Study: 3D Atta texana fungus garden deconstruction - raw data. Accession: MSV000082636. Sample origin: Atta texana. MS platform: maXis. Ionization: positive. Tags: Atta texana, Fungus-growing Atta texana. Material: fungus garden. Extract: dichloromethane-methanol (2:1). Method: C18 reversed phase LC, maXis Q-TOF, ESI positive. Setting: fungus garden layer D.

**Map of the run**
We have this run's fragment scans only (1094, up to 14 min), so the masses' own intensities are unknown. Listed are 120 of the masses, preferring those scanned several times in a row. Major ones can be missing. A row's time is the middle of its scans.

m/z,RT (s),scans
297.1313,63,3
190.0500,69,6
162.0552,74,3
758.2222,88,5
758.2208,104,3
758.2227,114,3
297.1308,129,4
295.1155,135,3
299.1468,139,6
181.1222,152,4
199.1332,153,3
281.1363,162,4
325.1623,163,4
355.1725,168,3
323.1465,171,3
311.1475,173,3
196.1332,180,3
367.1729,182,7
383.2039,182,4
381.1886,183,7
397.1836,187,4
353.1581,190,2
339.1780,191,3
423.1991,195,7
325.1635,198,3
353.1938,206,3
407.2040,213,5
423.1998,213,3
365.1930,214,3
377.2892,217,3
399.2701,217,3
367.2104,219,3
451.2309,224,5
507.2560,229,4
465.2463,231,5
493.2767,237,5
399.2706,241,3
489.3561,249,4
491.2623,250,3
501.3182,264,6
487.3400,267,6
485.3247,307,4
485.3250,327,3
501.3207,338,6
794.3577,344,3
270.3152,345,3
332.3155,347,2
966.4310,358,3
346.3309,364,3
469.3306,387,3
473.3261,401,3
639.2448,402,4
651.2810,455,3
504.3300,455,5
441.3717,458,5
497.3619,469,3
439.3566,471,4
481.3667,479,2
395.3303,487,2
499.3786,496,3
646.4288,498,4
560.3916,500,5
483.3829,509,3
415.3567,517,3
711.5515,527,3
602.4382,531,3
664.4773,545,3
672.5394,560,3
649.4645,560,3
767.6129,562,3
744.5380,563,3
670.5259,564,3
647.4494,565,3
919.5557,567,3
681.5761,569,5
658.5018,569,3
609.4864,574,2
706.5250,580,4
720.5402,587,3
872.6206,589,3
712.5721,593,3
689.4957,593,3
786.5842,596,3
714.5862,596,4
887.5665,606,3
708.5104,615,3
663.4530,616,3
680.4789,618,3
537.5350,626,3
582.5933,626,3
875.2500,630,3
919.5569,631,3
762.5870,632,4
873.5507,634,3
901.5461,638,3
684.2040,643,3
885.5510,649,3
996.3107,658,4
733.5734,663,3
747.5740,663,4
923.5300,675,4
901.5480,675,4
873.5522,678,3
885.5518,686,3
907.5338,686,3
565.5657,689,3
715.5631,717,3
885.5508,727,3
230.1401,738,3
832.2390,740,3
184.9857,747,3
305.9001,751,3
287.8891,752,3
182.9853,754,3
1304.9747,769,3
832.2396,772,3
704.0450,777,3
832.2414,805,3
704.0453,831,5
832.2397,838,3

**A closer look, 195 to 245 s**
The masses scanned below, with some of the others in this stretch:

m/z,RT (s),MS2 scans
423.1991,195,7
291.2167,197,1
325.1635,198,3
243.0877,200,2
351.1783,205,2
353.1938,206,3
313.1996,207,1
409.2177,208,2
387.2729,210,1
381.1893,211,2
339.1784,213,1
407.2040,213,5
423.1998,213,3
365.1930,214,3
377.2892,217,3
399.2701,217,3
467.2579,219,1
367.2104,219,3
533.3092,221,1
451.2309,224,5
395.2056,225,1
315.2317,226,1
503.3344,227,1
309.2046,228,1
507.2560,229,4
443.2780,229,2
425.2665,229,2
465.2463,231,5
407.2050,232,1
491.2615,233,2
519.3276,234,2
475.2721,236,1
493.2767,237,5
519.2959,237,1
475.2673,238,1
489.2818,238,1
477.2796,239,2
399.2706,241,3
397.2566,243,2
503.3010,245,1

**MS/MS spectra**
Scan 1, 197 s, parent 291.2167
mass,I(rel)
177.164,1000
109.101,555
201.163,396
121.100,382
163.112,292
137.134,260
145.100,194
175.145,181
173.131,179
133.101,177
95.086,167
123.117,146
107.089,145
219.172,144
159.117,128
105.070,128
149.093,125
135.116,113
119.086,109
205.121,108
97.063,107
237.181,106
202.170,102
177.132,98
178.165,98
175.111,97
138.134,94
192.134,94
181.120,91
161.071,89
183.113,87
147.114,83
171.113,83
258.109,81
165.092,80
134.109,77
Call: C15H31O5+; most likely C15H30O5 as [M+H]+. No structure assigned. Estimated probability 0.94.
Peaks:
  201.163: C15H21+
  177.164: C13H21+
  175.111: C12H15O+
  173.131: C13H17+
  159.117: C12H15+
  133.101: C10H13+
  123.117: C9H15+
  121.100: C9H13+
  119.086: C9H11+
  109.101: C8H13+
  105.070: C8H9+
  95.086: C7H11+

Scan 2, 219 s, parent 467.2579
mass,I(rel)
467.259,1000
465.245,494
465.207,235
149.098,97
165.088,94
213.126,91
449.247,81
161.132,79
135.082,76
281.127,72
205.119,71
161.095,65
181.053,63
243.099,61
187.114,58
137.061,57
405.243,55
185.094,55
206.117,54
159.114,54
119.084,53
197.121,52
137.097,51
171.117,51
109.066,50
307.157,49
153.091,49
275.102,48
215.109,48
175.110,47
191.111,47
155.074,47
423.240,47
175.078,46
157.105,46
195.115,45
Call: Ion formula probably C23H40NaO8+. This scan alone may not settle the call.

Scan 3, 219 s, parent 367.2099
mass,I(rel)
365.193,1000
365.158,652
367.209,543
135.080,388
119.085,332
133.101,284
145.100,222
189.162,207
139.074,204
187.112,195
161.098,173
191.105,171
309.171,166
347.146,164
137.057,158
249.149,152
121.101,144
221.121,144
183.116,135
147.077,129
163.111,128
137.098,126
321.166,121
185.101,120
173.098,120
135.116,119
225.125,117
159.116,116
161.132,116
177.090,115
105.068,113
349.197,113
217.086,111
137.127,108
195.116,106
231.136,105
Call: Ion formula C20H31O6+; adduct and structure open. This scan alone may not settle the call.

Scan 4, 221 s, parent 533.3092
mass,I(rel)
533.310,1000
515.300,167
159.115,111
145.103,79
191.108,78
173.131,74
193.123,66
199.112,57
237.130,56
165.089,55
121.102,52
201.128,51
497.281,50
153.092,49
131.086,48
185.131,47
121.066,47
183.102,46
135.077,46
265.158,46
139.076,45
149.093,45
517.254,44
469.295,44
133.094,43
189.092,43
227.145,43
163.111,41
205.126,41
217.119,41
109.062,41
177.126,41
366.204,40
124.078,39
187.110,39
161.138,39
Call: Ion formula probably C30H45O8+.

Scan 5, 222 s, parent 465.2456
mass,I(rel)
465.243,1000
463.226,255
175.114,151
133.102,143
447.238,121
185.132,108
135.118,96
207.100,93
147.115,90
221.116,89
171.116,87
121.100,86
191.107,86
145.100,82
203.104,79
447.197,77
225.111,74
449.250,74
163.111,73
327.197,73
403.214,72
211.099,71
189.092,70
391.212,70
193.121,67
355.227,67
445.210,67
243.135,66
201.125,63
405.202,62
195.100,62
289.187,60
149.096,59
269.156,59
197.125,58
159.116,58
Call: Ion formula probably C23H38NaO8+. This scan alone may not settle the call.

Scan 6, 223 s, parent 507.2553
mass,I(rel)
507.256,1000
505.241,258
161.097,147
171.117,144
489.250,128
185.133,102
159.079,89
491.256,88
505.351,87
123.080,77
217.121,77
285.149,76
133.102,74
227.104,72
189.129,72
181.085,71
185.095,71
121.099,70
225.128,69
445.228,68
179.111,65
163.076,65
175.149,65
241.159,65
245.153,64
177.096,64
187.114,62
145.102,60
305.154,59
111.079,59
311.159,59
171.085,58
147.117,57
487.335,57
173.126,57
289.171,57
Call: Ion formula probably C25H40NaO9+.

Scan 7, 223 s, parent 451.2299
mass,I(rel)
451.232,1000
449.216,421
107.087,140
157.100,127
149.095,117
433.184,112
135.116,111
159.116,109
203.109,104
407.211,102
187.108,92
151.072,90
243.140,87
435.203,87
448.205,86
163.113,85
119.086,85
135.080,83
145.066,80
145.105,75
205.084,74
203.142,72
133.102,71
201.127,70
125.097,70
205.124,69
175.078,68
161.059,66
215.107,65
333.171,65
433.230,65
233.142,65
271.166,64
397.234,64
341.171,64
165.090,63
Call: Ion formula probably C24H35O8+. This scan alone may not settle the call.

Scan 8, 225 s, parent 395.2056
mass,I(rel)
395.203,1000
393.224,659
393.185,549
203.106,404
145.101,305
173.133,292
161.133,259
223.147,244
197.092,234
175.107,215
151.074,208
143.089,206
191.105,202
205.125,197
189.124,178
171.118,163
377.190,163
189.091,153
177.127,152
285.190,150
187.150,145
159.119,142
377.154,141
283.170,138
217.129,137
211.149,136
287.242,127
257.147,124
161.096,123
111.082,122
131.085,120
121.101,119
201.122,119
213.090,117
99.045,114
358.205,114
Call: Small ions: 145.101 C11H13+, 131.085 C10H11+, 121.101 C9H13+, 99.045 C5H7O2+.

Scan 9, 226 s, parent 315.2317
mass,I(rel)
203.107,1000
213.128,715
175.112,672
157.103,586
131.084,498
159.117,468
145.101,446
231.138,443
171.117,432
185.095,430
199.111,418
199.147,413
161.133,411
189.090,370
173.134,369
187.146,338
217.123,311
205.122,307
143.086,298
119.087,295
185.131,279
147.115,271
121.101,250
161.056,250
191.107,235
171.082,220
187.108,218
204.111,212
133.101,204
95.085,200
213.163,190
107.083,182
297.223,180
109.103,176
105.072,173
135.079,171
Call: Ion formula C21H31O2+; adduct and structure open. Estimated probability 1.00.
Peaks:
  297.223: C21H29O+ (H2O lost)
  231.138: C15H19O2+ (C6H12 lost)
  217.123: C14H17O2+ (C7H14 lost)
  213.163: C16H21+
  213.128: C15H17O+
  205.122: C13H17O2+
  203.107: C13H15O2+
  199.111: C14H15O+
  191.107: C12H15O2+
  189.090: C12H13O2+
  185.095: C13H13O+
  175.112: C12H15O+
  171.117: C13H15+
  161.133: C12H17+
  159.117: C12H15+
  145.101: C11H13+
  143.086: C11H11+
  135.079: C9H11O+
  133.101: C10H13+
  121.101: C9H13+
  95.085: C7H11+

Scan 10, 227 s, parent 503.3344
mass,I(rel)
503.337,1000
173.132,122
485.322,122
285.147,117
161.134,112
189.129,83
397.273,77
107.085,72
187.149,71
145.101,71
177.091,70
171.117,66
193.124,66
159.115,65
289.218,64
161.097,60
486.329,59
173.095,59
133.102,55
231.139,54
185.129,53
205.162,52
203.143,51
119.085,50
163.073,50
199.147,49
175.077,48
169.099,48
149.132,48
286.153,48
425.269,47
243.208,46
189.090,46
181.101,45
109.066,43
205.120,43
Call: Ion formula C30H47O6+; adduct and structure open. This scan alone may not settle the call.

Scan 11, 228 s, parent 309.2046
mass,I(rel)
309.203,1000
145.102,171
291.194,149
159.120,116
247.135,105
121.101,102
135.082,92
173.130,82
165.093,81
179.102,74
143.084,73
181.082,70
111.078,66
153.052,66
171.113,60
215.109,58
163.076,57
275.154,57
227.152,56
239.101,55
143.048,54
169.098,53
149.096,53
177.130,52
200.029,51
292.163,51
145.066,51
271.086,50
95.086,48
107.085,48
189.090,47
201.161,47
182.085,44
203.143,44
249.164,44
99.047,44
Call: Precursor loses H2O to 291.194. Small ions: 149.096 C10H13O+, 121.101 C9H13+, 107.085 C8H11+, 95.086 C7H11+.

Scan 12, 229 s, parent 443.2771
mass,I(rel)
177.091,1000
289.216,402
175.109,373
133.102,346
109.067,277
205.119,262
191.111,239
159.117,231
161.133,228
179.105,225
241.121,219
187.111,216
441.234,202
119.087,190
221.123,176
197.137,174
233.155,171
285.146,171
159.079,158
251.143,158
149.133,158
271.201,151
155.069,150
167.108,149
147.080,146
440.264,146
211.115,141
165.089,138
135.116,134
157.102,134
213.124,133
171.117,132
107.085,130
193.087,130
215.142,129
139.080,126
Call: Ion formula C27H39O5+; adduct and structure open. This scan alone may not settle the call.

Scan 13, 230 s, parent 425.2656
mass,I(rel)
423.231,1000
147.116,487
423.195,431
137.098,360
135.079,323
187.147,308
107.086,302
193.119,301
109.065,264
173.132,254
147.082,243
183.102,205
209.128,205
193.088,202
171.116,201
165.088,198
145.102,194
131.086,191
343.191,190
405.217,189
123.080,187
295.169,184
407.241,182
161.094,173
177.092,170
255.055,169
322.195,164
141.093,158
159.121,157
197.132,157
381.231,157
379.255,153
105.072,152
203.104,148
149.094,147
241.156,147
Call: Small ions: 173.132 C13H17+, 171.116 C13H15+, 131.086 C10H11+, 109.065 C7H9O+, 107.086 C8H11+.

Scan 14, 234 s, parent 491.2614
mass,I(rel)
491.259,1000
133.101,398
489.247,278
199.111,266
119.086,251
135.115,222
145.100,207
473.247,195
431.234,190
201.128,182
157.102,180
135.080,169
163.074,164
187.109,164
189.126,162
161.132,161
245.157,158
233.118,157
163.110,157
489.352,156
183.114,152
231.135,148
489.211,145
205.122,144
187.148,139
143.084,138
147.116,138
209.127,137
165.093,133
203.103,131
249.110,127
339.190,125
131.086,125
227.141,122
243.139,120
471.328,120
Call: Ion formula probably C25H40NaO8+. This scan alone may not settle the call. Estimated probability 0.80.
Peaks:
  491.259: C25H40NaO8+ (precursor)
  249.110: C12H18NaO4+
  243.139: C16H19O2+
  233.118: C14H17O3+
  231.135: C13H20NaO2+
  227.141: C14H20NaO+
  205.122: C13H17O2+
  201.128: C14H17O+
  199.111: C14H15O+
  189.126: C13H17O+
  187.148: C14H19+
  187.109: C11H16NaO+
  163.074: C8H12NaO2+
  161.132: C12H17+
  157.102: C12H13+
  147.116: C11H15+
  135.080: C9H11O+
  133.101: C10H13+
  131.086: C10H11+
  119.086: C9H11+

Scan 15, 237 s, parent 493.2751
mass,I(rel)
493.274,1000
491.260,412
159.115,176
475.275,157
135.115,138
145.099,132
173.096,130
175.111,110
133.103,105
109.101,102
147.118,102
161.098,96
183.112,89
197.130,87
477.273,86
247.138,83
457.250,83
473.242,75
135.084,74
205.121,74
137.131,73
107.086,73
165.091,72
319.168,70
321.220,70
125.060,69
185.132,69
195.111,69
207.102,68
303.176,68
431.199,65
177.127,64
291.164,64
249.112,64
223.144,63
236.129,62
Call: Small ions: 125.060 C7H9O2+, 109.101 C8H13+, 107.086 C8H11+.

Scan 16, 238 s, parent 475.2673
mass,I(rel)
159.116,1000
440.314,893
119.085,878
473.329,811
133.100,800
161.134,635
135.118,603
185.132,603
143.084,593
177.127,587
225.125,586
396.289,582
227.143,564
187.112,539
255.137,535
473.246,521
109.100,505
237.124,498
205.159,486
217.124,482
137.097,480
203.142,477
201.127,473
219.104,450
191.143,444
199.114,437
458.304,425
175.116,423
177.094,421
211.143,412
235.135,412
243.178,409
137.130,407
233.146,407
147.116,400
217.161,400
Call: Ion formula probably C27H39O7+.

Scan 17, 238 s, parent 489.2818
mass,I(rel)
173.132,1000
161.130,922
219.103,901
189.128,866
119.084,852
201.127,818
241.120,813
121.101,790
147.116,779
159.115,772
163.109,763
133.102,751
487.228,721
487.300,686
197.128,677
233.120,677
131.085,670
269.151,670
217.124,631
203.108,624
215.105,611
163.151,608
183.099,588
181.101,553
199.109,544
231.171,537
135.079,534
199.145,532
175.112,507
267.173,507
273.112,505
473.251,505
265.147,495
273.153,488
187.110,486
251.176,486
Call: Ion formula C26H42NaO7+; adduct and structure open. Estimated probability 0.91.
Peaks:
  473.251: C25H38NaO7+ (CH4 lost)
  269.151: C16H22NaO2+
  241.120: C14H18NaO2+
  231.171: C14H24NaO+
  215.105: C12H16NaO2+
  201.127: C14H17O+
  199.109: C12H16NaO+
  189.128: C13H17O+
  187.110: C11H16NaO+
  183.099: C8H16NaO3+
  181.101: C14H13+
  175.112: C12H15O+
  173.132: C13H17+
  163.109: C9H16NaO+
  147.116: C11H15+
  135.079: C7H12NaO+
  133.102: C10H13+
  131.085: C10H11+
  121.101: C9H13+
Ranked candidates for C26H42O7 [M+Na]+:
  Virescenoside Q, C=CC1(C)CCC2C(=CCC3C(C)(COC4OC(CO)C(O)C(O)C4O)C(O)CCC23C)C1, p=0.20
  not listed, p=0.80

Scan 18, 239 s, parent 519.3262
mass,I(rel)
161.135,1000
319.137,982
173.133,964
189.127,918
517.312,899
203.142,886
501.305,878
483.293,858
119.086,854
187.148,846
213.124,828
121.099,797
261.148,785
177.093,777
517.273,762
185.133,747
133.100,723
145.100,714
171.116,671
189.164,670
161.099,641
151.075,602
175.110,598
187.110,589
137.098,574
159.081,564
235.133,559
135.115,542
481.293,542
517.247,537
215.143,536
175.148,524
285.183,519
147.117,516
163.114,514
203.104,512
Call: Ion formula probably C28H48NaO7+. This scan alone may not settle the call. Estimated probability 0.75.
Peaks:
  285.183: C17H26NaO2+
  261.148: C16H21O3+
  235.133: C14H19O3+
  215.143: C15H19O+
  213.124: C13H18NaO+
  203.142: C14H19O+
  203.104: C11H16NaO2+
  189.164: C14H21+
  189.127: C13H17O+
  187.148: C14H19+
  187.110: C11H16NaO+
  185.133: C14H17+
  175.148: C13H19+
  175.110: C10H16NaO+
  173.133: C13H17+
  171.116: C13H15+
  159.081: C11H11O+
  151.075: C9H11O2+
  147.117: C11H15+
  133.100: C10H13+

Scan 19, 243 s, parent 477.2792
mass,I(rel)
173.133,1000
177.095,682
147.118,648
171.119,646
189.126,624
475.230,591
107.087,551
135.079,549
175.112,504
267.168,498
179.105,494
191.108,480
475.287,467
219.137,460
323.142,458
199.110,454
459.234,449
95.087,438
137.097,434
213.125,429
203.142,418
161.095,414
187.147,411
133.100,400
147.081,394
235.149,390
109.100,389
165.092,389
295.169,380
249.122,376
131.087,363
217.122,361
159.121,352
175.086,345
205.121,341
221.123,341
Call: Ion formula probably C25H42NaO7+. This scan alone may not settle the call.

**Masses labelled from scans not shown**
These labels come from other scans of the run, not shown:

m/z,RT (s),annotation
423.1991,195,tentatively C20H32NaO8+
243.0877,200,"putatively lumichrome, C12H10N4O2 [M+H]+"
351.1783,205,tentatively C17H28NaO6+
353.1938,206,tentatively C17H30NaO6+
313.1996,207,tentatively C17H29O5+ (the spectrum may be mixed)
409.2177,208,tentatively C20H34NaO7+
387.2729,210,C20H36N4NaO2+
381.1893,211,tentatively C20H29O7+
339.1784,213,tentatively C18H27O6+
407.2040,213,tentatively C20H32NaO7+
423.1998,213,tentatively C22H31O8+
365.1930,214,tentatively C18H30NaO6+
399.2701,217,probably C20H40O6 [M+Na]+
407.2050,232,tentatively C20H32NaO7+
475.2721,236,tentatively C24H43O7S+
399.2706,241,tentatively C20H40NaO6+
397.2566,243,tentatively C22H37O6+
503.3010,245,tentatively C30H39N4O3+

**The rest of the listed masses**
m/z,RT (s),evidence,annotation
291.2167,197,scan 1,probably C15H30O5 [M+H]+
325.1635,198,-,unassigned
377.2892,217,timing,probably [M+H]+ of the molecule that gives 399.2701 (C20H40O6)
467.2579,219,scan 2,tentatively C23H40NaO8+
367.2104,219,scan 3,probably C20H31O6+
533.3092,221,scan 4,tentatively C30H45O8+
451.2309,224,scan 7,tentatively C24H35O8+
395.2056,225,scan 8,unassigned
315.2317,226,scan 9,C21H31O2+
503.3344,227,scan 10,probably C30H47O6+
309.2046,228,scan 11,unassigned
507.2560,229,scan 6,tentatively C25H40NaO9+
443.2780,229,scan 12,probably C27H39O5+
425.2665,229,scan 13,unassigned
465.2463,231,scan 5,tentatively C23H38NaO8+
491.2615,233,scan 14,tentatively C25H40NaO8+
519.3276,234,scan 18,tentatively C28H48NaO7+
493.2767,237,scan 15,unassigned
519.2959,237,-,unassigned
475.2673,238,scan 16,tentatively C27H39O7+
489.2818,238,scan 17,C26H42NaO7+
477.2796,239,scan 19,tentatively C25H42NaO7+

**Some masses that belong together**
- At 217 s, 2 masses probably come from one molecule, C20H40O6: 399.2701 [M+Na]+ and 377.2892 [M+H]+.